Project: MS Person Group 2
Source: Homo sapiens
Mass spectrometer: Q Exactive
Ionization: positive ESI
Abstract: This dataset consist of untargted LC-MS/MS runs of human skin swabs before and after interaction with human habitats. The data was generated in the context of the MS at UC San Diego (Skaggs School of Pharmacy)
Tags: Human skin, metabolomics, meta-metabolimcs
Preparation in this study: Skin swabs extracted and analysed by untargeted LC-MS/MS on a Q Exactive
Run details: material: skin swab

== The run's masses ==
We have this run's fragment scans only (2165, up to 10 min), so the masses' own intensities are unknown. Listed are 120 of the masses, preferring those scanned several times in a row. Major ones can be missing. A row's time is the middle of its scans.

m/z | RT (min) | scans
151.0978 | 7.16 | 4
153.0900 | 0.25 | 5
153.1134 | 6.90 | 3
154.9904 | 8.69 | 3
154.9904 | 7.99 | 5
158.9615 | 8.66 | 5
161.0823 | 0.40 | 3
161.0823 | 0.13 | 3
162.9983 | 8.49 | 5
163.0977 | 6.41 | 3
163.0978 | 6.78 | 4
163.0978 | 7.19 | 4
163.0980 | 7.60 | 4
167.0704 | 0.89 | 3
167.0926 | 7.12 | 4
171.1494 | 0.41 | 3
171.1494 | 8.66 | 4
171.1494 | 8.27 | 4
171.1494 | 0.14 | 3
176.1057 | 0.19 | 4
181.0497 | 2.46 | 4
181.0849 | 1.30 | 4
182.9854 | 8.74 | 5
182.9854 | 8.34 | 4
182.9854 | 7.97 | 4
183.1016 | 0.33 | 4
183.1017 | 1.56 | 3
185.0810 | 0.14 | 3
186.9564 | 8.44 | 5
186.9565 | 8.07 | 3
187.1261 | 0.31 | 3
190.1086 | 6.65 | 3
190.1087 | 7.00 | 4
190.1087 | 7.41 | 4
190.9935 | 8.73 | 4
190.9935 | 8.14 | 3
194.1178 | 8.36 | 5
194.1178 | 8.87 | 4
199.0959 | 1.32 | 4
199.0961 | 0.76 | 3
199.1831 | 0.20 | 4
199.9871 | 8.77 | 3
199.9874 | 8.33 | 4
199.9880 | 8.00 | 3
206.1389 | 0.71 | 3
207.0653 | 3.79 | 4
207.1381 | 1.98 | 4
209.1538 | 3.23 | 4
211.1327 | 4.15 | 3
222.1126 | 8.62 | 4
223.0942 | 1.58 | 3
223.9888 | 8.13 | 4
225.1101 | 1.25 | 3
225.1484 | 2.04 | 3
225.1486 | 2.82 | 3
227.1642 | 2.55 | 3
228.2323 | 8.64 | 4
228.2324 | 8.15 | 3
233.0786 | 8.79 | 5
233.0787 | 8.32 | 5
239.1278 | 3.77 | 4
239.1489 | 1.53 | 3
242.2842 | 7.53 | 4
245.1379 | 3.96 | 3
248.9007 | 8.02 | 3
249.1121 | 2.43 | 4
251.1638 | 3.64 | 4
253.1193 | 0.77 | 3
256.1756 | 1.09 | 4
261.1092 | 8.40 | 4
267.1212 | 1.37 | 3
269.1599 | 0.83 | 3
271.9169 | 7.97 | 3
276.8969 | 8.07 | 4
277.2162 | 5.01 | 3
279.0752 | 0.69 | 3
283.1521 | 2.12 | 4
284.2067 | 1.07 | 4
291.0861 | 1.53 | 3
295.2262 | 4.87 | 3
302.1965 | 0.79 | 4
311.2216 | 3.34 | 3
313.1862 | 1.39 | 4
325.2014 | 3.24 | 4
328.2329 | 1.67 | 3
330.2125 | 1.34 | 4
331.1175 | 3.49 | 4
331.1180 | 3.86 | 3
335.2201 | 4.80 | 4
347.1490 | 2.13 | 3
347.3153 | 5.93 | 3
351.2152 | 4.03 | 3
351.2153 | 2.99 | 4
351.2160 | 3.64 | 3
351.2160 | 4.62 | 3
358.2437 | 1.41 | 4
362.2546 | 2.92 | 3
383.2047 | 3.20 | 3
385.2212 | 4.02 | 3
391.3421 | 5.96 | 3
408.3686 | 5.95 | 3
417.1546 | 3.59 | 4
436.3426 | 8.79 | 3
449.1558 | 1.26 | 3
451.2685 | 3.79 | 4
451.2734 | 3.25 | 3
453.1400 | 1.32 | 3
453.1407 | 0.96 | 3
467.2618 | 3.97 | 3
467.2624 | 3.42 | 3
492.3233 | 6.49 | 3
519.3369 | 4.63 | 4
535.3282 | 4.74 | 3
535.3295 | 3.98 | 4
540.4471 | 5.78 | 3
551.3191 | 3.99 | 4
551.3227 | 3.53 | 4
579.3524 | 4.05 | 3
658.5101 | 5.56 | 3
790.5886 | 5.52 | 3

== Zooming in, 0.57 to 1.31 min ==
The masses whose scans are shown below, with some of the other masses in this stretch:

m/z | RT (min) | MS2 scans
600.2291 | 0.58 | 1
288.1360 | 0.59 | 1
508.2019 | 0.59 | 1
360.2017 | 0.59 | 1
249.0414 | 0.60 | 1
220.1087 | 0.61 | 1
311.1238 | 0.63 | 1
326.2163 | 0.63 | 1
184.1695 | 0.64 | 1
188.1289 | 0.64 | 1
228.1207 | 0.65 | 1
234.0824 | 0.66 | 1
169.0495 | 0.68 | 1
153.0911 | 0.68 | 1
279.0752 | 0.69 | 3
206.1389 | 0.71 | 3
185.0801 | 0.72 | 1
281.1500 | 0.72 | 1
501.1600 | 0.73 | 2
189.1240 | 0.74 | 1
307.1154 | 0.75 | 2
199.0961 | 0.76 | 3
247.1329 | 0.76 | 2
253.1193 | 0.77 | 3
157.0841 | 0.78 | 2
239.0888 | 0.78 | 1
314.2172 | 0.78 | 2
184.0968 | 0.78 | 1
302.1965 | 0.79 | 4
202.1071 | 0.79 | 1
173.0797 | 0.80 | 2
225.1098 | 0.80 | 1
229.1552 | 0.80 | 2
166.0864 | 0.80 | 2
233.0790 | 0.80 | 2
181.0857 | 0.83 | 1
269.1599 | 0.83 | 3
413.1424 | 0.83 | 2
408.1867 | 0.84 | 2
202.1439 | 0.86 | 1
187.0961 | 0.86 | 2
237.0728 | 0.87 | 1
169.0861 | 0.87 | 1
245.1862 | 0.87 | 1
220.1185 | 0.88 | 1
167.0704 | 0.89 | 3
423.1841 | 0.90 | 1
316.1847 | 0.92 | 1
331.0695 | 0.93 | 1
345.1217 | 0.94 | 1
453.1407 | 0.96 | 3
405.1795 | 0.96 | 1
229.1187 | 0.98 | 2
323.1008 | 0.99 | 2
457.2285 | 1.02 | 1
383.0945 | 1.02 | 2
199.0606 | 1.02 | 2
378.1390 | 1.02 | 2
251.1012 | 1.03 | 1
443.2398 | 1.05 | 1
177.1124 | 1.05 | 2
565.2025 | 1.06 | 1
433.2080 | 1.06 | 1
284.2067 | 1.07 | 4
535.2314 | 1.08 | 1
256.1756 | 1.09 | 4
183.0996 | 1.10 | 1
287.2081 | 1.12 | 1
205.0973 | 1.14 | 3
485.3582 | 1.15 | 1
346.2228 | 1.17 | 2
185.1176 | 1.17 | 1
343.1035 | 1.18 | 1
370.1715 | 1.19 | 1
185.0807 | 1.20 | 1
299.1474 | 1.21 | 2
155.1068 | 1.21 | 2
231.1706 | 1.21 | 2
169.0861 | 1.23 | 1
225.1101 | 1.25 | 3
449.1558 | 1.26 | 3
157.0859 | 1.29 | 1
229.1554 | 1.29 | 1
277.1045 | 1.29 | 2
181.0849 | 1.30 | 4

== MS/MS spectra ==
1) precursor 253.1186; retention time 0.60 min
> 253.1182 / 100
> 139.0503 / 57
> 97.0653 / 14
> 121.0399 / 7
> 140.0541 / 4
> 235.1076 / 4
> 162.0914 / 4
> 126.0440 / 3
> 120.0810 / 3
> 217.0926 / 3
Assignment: C12H17N2O4+; most likely C12H16N2O4 as [M+H]+. No structure assigned.

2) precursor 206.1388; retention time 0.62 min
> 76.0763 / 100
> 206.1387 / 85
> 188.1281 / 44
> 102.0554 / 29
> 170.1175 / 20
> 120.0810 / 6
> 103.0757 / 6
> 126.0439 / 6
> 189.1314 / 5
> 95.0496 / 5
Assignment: Level 2: Dexpanthenol | C9H19NO4 | [M+H]+ | CC(C)(CO)C(O)C(=O)NCCCO

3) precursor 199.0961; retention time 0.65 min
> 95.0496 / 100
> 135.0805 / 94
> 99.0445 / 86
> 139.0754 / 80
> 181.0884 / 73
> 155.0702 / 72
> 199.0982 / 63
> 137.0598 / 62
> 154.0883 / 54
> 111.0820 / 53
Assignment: Precursor ion composition C10H15O4+; no structure assigned.

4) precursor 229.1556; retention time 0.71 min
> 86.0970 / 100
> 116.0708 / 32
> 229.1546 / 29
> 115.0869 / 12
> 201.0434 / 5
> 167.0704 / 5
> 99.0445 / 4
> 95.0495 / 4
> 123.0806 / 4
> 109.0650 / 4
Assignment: C11H21N2O3+; most likely C11H20N2O3 as [M+H]+. No structure assigned. Likely class: Carboxylic acids and derivatives.
Possible structures for C11H20N2O3 [M+H]+ (probability):
  Leucylproline, CC(C)CC(N)C(=O)N1CCCC1C(=O)O 9%
  H-Ile-Pro-OH, CCC(C)C(N)C(=O)N1CCCC1C(=O)O 3%
  none of these 88%

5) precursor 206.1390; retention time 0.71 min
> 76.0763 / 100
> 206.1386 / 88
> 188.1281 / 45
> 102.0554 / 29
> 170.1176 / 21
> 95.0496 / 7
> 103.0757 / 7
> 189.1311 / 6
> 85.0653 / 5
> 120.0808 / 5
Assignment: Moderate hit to Dexpanthenol, CC(C)(CO)C(O)C(=O)NCCCO; C9H19NO4 as [M+H]+. The formula is firmer than the structure.

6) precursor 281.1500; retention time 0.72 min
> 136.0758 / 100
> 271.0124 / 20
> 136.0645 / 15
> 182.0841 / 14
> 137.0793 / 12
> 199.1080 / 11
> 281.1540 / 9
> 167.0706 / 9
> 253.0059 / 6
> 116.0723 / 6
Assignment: C14H21N2O4+; most likely C14H20N2O4 as [M+H]+. No structure assigned. Likely class: Carboxylic acids and derivatives.

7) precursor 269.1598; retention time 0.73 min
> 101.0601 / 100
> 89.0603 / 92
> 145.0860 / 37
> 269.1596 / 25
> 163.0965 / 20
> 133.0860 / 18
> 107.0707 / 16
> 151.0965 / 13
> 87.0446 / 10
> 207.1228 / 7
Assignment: C11H25O7+; most likely C11H24O7 as [M+H]+. No structure assigned.
Possible structures for C11H24O7 [M+H]+ (probability):
  1,3-bis[2-(2-hydroxyethoxy)ethoxy]propan-2-ol, OCCOCCOCC(O)COCCOCCO 15%
  OCCOCCOCCOCC(O)COCCO (in silico) 8%
  OCCOCCOCCOCCOCC(O)CO 8%
  2-[2-[1,3-bis(2-hydroxyethoxy)propan-2-yloxy]ethoxy]ethanol, OCCOCCOC(COCCO)COCCO 4%
  none of these 65%

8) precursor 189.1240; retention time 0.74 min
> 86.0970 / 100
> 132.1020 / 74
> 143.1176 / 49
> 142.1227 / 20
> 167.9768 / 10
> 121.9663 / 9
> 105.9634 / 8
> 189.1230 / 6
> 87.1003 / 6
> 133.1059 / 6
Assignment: Composition C8H17N2O3+; not identified further.

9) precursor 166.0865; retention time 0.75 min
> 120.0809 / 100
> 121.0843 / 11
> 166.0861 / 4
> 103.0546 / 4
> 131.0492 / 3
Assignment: Composition C9H12NO2+; not identified further. Possibly formed in the source.

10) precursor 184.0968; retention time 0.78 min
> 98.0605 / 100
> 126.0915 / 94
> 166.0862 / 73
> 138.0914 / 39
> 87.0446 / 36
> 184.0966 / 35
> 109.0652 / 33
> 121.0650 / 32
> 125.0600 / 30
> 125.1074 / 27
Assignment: Composition C9H14NO3+; not identified further.

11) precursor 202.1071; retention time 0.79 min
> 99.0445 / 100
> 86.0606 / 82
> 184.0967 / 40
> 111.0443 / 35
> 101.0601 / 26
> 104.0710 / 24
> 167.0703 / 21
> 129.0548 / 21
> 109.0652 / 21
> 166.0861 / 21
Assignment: Composition C9H16NO4+; not identified further. Possibly formed in the source.

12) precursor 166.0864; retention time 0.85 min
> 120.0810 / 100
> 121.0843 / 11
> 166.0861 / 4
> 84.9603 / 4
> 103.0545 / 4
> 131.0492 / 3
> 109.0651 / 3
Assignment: C9H11NO2, seen as [M+H]+. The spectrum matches Phenylalanine, C(c1ccccc1)C(N)C(=O)O (MSI level 2).

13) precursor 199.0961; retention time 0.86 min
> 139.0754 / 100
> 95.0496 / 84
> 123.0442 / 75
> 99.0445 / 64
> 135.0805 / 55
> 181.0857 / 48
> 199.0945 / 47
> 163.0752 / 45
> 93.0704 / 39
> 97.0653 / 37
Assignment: Composition C10H15O4+; not identified further.

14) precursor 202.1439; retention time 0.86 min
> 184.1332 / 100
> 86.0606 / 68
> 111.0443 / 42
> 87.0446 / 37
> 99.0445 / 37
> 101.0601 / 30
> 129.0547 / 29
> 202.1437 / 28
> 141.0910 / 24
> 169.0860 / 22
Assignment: C10H20NO3+; most likely C10H19NO3 as [M+H]+. No structure assigned.

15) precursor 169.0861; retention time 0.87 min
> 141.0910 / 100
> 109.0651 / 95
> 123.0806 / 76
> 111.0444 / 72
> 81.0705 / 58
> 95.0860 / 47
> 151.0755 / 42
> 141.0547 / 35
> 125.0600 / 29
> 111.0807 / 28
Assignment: Composition C9H13O3+; not identified further.

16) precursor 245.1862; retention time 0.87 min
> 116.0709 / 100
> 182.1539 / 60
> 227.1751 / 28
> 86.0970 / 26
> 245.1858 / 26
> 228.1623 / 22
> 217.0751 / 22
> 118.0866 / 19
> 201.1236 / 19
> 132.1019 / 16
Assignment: C12H25N2O3+; most likely C12H24N2O3 as [M+H]+. No structure assigned.

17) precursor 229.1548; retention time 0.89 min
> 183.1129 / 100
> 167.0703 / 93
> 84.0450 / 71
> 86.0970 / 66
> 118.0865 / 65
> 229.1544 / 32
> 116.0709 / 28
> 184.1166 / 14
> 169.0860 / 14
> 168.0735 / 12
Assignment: C11H21N2O3+; most likely C11H20N2O3 as [M+H]+. No structure assigned.

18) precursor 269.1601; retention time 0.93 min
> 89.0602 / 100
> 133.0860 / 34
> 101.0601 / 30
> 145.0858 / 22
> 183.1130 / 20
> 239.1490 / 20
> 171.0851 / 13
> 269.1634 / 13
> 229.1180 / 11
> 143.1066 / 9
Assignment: C11H25O7+; most likely C11H24O7 as [M+H]+. No structure assigned.

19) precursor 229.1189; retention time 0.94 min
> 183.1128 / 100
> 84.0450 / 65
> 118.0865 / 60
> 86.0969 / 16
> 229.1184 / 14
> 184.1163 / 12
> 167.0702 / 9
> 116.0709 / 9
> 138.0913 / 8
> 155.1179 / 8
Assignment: Formula C10H16N2O4, ion [M+H]+. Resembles Pyroglutamylvaline (CC(C)C(NC(=O)C1CCC(=O)N1)C(=O)O) but not peak for peak; possibly an isomer.

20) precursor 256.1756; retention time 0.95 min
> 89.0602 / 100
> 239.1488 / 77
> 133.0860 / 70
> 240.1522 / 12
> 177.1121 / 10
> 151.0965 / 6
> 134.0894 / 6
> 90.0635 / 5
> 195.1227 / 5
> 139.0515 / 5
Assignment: Best structure, with high confidence: pentaethylene glycol, OCCOCCOCCOCCOCCO (C10H22O6, [M+NH4]+).
Possible structures for C10H22O6 [M+NH4]+ (probability):
  pentaethylene glycol, OCCOCCOCCOCCOCCO 91%
  none of these 9%

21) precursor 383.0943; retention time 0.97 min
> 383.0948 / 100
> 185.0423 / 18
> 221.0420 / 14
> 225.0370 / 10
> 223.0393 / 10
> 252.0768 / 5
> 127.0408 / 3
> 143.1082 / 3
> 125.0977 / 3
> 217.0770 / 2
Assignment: C15H20NaO10+; most likely C15H20O10 as [M+Na]+. No structure assigned.
Possible structures for C15H20O10 [M+Na]+ (probability):
  Glucosyringic acid, COc1cc(C(=O)O)cc(OC)c1OC1OC(CO)C(O)C(O)C1O 6%
  Benzoic acid + 1O, 2MeO, O-Hex, COc1cc(C(=O)OC2OC(CO)C(O)C(O)C2O)cc(OC)c1O 6%
  none of these 88%

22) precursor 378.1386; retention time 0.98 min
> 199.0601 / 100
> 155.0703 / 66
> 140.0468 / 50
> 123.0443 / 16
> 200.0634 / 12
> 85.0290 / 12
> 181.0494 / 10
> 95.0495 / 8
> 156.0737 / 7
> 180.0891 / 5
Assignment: Appears at about the same time as scan 21, and together they fit one molecule, C15H20O10, as [M+Na]+ there and [M+NH4]+ here. [M+NH4]+ of C15H20O10: Glucosyringic acid, COc1cc(C(=O)O)cc(OC)c1OC1OC(CO)C(O)C(O)C1O, or an isomer much like it.
Possible structures for C15H20O10 [M+NH4]+ (probability):
  Glucosyringic acid, COc1cc(C(=O)O)cc(OC)c1OC1OC(CO)C(O)C(O)C1O 40%
  Benzoic acid + 1O, 2MeO, O-Hex, COc1cc(C(=O)OC2OC(CO)C(O)C(O)C2O)cc(OC)c1O 12%
  none of these 48%

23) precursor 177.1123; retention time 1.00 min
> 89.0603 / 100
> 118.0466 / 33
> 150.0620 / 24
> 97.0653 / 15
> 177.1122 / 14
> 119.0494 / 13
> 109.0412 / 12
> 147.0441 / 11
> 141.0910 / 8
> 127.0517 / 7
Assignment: Composition C8H17O4+; not identified further.

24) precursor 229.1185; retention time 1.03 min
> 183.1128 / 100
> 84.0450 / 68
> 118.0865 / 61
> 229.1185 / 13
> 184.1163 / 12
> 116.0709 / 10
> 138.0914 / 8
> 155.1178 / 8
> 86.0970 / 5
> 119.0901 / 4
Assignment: [M+H]+, C10H16N2O4, C1(C(=O)NC(C(=O)O)C(C)C)CCC(=O)N1, Pyroglutamylvaline [level 2]

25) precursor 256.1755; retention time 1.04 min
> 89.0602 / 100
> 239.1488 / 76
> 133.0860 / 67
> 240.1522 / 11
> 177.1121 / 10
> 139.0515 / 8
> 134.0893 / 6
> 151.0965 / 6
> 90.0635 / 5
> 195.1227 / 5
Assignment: Best structure, with high confidence: pentaethylene glycol, OCCOCCOCCOCCOCCO (C10H22O6, [M+NH4]+).
Possible structures for C10H22O6 [M+NH4]+ (probability):
  pentaethylene glycol, OCCOCCOCCOCCOCCO 91%
  none of these 9%

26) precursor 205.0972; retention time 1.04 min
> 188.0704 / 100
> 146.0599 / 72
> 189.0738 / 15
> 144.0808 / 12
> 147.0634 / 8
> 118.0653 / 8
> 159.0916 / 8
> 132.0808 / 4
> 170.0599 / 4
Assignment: Tryptophan, C11H12N2O2, [M+H]+, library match (level 2). SMILES NC(Cc1c[nH]c2ccccc12)C(=O)O The spectrum does not separate it from O=C(O)CNCc1c[nH]c2ccccc12.

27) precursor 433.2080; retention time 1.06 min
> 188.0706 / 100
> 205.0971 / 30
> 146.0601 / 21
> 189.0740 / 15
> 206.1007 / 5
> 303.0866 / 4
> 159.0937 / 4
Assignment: C21H29N4O6+; most likely C21H28N4O6 as [M+H]+. No structure assigned.

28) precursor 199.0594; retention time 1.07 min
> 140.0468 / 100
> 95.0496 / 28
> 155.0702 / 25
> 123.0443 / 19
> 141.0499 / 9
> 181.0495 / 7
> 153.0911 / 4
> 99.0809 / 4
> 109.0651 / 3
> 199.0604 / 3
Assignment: Tentative: Syringic acid (C9H10O5, [M+H]+), COc1cc(C(=O)O)cc(OC)c1O, or a close isomer.

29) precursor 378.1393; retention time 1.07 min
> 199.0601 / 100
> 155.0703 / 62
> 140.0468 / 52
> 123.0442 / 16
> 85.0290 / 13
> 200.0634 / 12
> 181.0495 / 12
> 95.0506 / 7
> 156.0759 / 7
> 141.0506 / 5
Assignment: Comes out with scan 21, and the two masses fit one molecule, C15H20O10, as [M+Na]+ there and [M+NH4]+ here. [M+NH4]+ of C15H20O10: Glucosyringic acid, COc1cc(C(=O)O)cc(OC)c1OC1OC(CO)C(O)C(O)C1O, or an isomer much like it.
Possible structures for C15H20O10 [M+NH4]+ (probability):
  Glucosyringic acid, COc1cc(C(=O)O)cc(OC)c1OC1OC(CO)C(O)C(O)C1O 40%
  Benzoic acid + 1O, 2MeO, O-Hex, COc1cc(C(=O)OC2OC(CO)C(O)C(O)C2O)cc(OC)c1O 12%
  none of these 48%

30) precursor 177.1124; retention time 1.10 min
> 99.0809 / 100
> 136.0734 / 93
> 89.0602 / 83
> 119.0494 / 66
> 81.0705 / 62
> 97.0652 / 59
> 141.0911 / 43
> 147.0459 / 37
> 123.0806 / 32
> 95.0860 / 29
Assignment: Composition C8H17O4+; not identified further.

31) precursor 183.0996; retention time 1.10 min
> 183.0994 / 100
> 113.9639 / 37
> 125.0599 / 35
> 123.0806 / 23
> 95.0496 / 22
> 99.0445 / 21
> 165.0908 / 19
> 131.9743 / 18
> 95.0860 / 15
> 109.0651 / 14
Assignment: Best formula C6H10N6O as [M+H]+; not identified further.

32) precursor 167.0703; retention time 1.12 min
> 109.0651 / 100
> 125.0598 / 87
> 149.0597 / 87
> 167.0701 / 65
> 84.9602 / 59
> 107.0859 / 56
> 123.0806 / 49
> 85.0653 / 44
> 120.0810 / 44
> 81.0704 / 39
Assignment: Formula only (level 4): ion C9H11O3+; adduct uncertain.

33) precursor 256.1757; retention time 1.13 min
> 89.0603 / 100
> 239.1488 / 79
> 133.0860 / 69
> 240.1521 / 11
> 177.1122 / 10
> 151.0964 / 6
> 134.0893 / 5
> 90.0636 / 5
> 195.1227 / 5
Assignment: Best structure, with high confidence: pentaethylene glycol, OCCOCCOCCOCCOCCO (C10H22O6, [M+NH4]+).
Possible structures for C10H22O6 [M+NH4]+ (probability):
  pentaethylene glycol, OCCOCCOCCOCCOCCO 91%
  none of these 9%

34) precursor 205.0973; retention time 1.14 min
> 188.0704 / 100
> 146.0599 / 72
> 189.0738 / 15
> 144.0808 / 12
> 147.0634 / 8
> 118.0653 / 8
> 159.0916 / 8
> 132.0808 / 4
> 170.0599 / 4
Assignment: Putatively Tryptophan (C11H12N2O2, [M+H]+): NC(Cc1c[nH]c2ccccc12)C(=O)O Could also be O=C(O)CNCc1c[nH]c2ccccc12.

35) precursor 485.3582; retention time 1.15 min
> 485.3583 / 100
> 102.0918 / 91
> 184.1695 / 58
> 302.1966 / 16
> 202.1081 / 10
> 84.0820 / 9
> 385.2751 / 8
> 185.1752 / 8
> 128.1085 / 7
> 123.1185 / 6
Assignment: C26H49N2O6+; most likely C26H48N2O6 as [M+H]+. No structure assigned. Likely class: Piperidines.
Possible structures for C26H48N2O6 [M+H]+ (probability):
  CC1(C)CC(OC(=O)CCC(=O)OC2CC(C)(C)N(CCO)C(C)(C)C2)CC(C)(C)N1CCO 49%
  CCON1C(C)(C)CC(OC(=O)CCC(=O)OC2CC(C)(C)N(OCC)C(C)(C)C2)CC1(C)C 5%
  none of these 46%

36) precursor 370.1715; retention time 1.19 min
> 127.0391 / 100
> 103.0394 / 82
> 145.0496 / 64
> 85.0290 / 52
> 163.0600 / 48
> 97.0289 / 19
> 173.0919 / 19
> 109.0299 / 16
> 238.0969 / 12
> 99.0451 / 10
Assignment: C14H28NO10+; most likely C14H24O10 as [M+NH4]+. No structure assigned.
Possible structures for C14H24O10 [M+NH4]+ (probability):
  CCOC1OC(COC(=O)CC(C)(O)CC(=O)O)C(O)C(O)C1O 23%
  CCOC1OC(CO)C(OC(=O)CC(C)(O)CC(=O)O)C(O)C1O 7%
  none of these 70%

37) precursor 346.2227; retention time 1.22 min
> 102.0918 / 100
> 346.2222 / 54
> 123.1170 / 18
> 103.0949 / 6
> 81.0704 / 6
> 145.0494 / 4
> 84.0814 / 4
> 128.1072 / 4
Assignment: C17H32NO6+; most likely C17H31NO6 as [M+H]+. No structure assigned.
Possible structures for C17H31NO6 [M+H]+ (probability):
  CC1(C)CC(OC(=O)CCC(=O)OCCO)CC(C)(C)N1CCO (in silico) 16%
  CC1(C)CC(OCCOC(=O)CCC(=O)O)CC(C)(C)N1CCO (in silico) 5%
  none of these 79%

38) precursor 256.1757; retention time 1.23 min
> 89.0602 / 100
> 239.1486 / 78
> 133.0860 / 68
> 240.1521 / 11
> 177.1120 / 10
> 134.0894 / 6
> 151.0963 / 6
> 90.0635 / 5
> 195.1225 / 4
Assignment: Best structure, with high confidence: pentaethylene glycol, OCCOCCOCCOCCOCCO (C10H22O6, [M+NH4]+).
Possible structures for C10H22O6 [M+NH4]+ (probability):
  pentaethylene glycol, OCCOCCOCCOCCOCCO 90%
  none of these 10%

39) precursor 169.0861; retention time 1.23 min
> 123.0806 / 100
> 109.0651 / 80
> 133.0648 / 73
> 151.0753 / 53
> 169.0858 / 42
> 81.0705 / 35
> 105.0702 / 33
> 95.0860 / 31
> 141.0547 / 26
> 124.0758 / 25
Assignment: Composition C9H13O3+; not identified further.

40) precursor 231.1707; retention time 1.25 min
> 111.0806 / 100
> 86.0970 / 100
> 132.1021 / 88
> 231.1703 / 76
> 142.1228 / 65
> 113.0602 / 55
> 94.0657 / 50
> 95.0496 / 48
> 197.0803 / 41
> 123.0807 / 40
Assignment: C11H23N2O3+; most likely C11H22N2O3 as [M+H]+. No structure assigned.

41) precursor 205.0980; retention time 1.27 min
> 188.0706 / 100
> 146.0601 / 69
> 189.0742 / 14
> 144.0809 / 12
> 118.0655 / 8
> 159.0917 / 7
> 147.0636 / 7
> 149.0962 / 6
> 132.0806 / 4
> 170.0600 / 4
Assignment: Tryptophan, C11H12N2O2, [M+H]+, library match (level 2). SMILES c12ccccc1[nH]cc2CC(N)C(=O)O Ambiguous: O=C(O)CNCc1c[nH]c2ccccc12 fits too.

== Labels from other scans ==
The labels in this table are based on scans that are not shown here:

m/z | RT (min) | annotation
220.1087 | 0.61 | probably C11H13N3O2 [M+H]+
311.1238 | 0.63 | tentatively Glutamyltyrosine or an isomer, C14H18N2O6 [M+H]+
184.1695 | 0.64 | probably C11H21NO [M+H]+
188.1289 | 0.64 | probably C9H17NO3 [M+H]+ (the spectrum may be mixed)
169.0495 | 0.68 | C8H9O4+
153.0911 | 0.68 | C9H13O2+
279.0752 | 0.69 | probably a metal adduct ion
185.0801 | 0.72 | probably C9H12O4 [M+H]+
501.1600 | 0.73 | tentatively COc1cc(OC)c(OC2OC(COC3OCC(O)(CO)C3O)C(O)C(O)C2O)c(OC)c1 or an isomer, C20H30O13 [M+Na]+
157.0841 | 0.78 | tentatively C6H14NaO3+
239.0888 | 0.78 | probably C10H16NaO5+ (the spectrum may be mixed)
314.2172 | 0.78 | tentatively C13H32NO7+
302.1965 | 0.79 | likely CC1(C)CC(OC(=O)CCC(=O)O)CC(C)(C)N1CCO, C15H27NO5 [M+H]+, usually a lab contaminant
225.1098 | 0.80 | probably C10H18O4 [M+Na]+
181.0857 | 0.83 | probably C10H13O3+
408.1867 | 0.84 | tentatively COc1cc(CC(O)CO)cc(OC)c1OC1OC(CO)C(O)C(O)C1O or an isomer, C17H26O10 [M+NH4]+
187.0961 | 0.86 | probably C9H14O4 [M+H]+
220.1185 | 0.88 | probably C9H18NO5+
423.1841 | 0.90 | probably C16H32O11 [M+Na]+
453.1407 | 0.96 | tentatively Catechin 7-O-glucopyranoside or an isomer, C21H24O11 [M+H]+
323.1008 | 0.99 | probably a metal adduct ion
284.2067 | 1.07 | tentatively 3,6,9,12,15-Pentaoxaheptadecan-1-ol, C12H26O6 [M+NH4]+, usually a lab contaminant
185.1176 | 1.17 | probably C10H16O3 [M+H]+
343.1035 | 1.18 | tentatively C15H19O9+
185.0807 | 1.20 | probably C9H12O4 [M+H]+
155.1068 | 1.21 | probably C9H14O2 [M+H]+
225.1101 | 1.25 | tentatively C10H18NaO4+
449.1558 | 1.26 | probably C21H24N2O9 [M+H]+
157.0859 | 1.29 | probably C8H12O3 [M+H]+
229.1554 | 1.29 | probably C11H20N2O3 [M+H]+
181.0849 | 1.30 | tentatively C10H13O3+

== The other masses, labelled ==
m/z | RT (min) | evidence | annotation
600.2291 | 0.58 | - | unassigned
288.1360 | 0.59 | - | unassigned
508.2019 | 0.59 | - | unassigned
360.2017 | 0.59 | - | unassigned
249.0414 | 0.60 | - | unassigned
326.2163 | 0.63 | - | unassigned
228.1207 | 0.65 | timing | probably [M+Na]+ of the molecule that gives 206.1389 (putatively Dexpanthenol)
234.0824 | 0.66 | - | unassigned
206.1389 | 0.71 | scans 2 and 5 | putatively Dexpanthenol, C9H19NO4 [M+H]+
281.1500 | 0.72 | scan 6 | probably C14H20N2O4 [M+H]+
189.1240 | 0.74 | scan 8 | C8H17N2O3+
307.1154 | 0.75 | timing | probably [M+K]+ of the molecule that gives 269.1599 (C11H24O7)
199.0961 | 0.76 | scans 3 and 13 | C10H15O4+
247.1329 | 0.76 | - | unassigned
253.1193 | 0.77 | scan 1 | probably C12H16N2O4 [M+H]+
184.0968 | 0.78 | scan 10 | C9H14NO3+
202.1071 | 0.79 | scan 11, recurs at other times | C9H16NO4+ (perhaps background, or a peak's tail)
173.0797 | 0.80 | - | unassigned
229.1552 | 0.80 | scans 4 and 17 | probably C11H20N2O3 [M+H]+
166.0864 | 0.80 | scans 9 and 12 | putatively Phenylalanine, C9H11NO2 [M+H]+
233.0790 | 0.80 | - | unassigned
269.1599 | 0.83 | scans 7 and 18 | probably C11H24O7 [M+H]+
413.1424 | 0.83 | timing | probably [M+Na]+ of the molecule that gives 408.1867 (tentatively COc1cc(CC(O)CO)cc(OC)c1OC1OC(CO)C(O)C(O)C1O or an isomer)
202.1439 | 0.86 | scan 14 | probably C10H19NO3 [M+H]+
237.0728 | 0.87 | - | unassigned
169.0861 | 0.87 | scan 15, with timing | probably [M+H-H2O]+ of the molecule that gives 187.0961 (C9H14O4)
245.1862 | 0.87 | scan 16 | probably C12H24N2O3 [M+H]+
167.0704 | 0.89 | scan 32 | C9H11O3+
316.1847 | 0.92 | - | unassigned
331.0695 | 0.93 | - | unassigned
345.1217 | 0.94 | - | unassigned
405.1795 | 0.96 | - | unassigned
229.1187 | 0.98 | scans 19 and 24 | putatively Pyroglutamylvaline, C10H16N2O4 [M+H]+
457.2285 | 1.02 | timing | probably [2M+H]+ of the molecule that gives 229.1187 (putatively Pyroglutamylvaline)
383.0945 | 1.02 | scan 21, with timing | probably [M+Na]+ of the molecule that gives 378.1390 (Glucosyringic acid or an isomer)
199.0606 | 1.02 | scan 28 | tentatively Syringic acid or an isomer, C9H10O5 [M+H]+
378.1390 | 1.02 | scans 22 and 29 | Glucosyringic acid or an isomer, C15H20O10 [M+NH4]+
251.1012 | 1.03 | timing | probably [M+Na]+ of the molecule that gives 229.1187 (putatively Pyroglutamylvaline)
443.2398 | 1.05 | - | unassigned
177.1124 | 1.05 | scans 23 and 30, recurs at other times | C8H17O4+ (perhaps background, or a peak's tail)
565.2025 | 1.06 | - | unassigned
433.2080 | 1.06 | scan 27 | probably C21H28N4O6 [M+H]+
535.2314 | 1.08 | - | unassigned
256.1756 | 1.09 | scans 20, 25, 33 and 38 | pentaethylene glycol, C10H22O6 [M+NH4]+, usually a lab contaminant
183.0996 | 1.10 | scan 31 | probably C6H10N6O [M+H]+
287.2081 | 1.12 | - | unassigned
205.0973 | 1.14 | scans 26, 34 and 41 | putatively Tryptophan or an isomer, C11H12N2O2 [M+H]+
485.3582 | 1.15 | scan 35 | probably C26H48N2O6 [M+H]+
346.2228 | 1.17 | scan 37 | probably C17H31NO6 [M+H]+
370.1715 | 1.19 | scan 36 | probably C14H24O10 [M+NH4]+
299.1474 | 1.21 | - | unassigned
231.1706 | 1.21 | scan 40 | probably C11H22N2O3 [M+H]+
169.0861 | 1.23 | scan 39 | C9H13O3+
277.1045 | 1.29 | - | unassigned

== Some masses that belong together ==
- At 0.71 min, 2 masses probably come from one molecule, putatively Dexpanthenol (C9H19NO4): 206.1389 [M+H]+ and 228.1207 [M+Na]+.
- At 0.83 min, 2 masses probably come from one molecule, C11H24O7: 269.1599 [M+H]+ and 307.1154 [M+K]+.
- At 0.84 min, 2 masses probably come from one molecule, tentatively COc1cc(CC(O)CO)cc(OC)c1OC1OC(CO)C(O)C(O)C1O or an isomer (C17H26O10): 408.1867 [M+NH4]+ and 413.1424 [M+Na]+.
- At 0.86 min, 2 masses probably come from one molecule, C9H14O4: 187.0961 [M+H]+ and 169.0861 [M+H-H2O]+.
- At 0.98 min, 3 masses probably come from one molecule, putatively Pyroglutamylvaline (C10H16N2O4): 229.1187 [M+H]+, 251.1012 [M+Na]+ and 457.2285 [2M+H]+.
- At 1.02 min, 2 masses probably come from one molecule, Glucosyringic acid or an isomer (C15H20O10): 378.1390 [M+NH4]+ and 383.0945 [M+Na]+.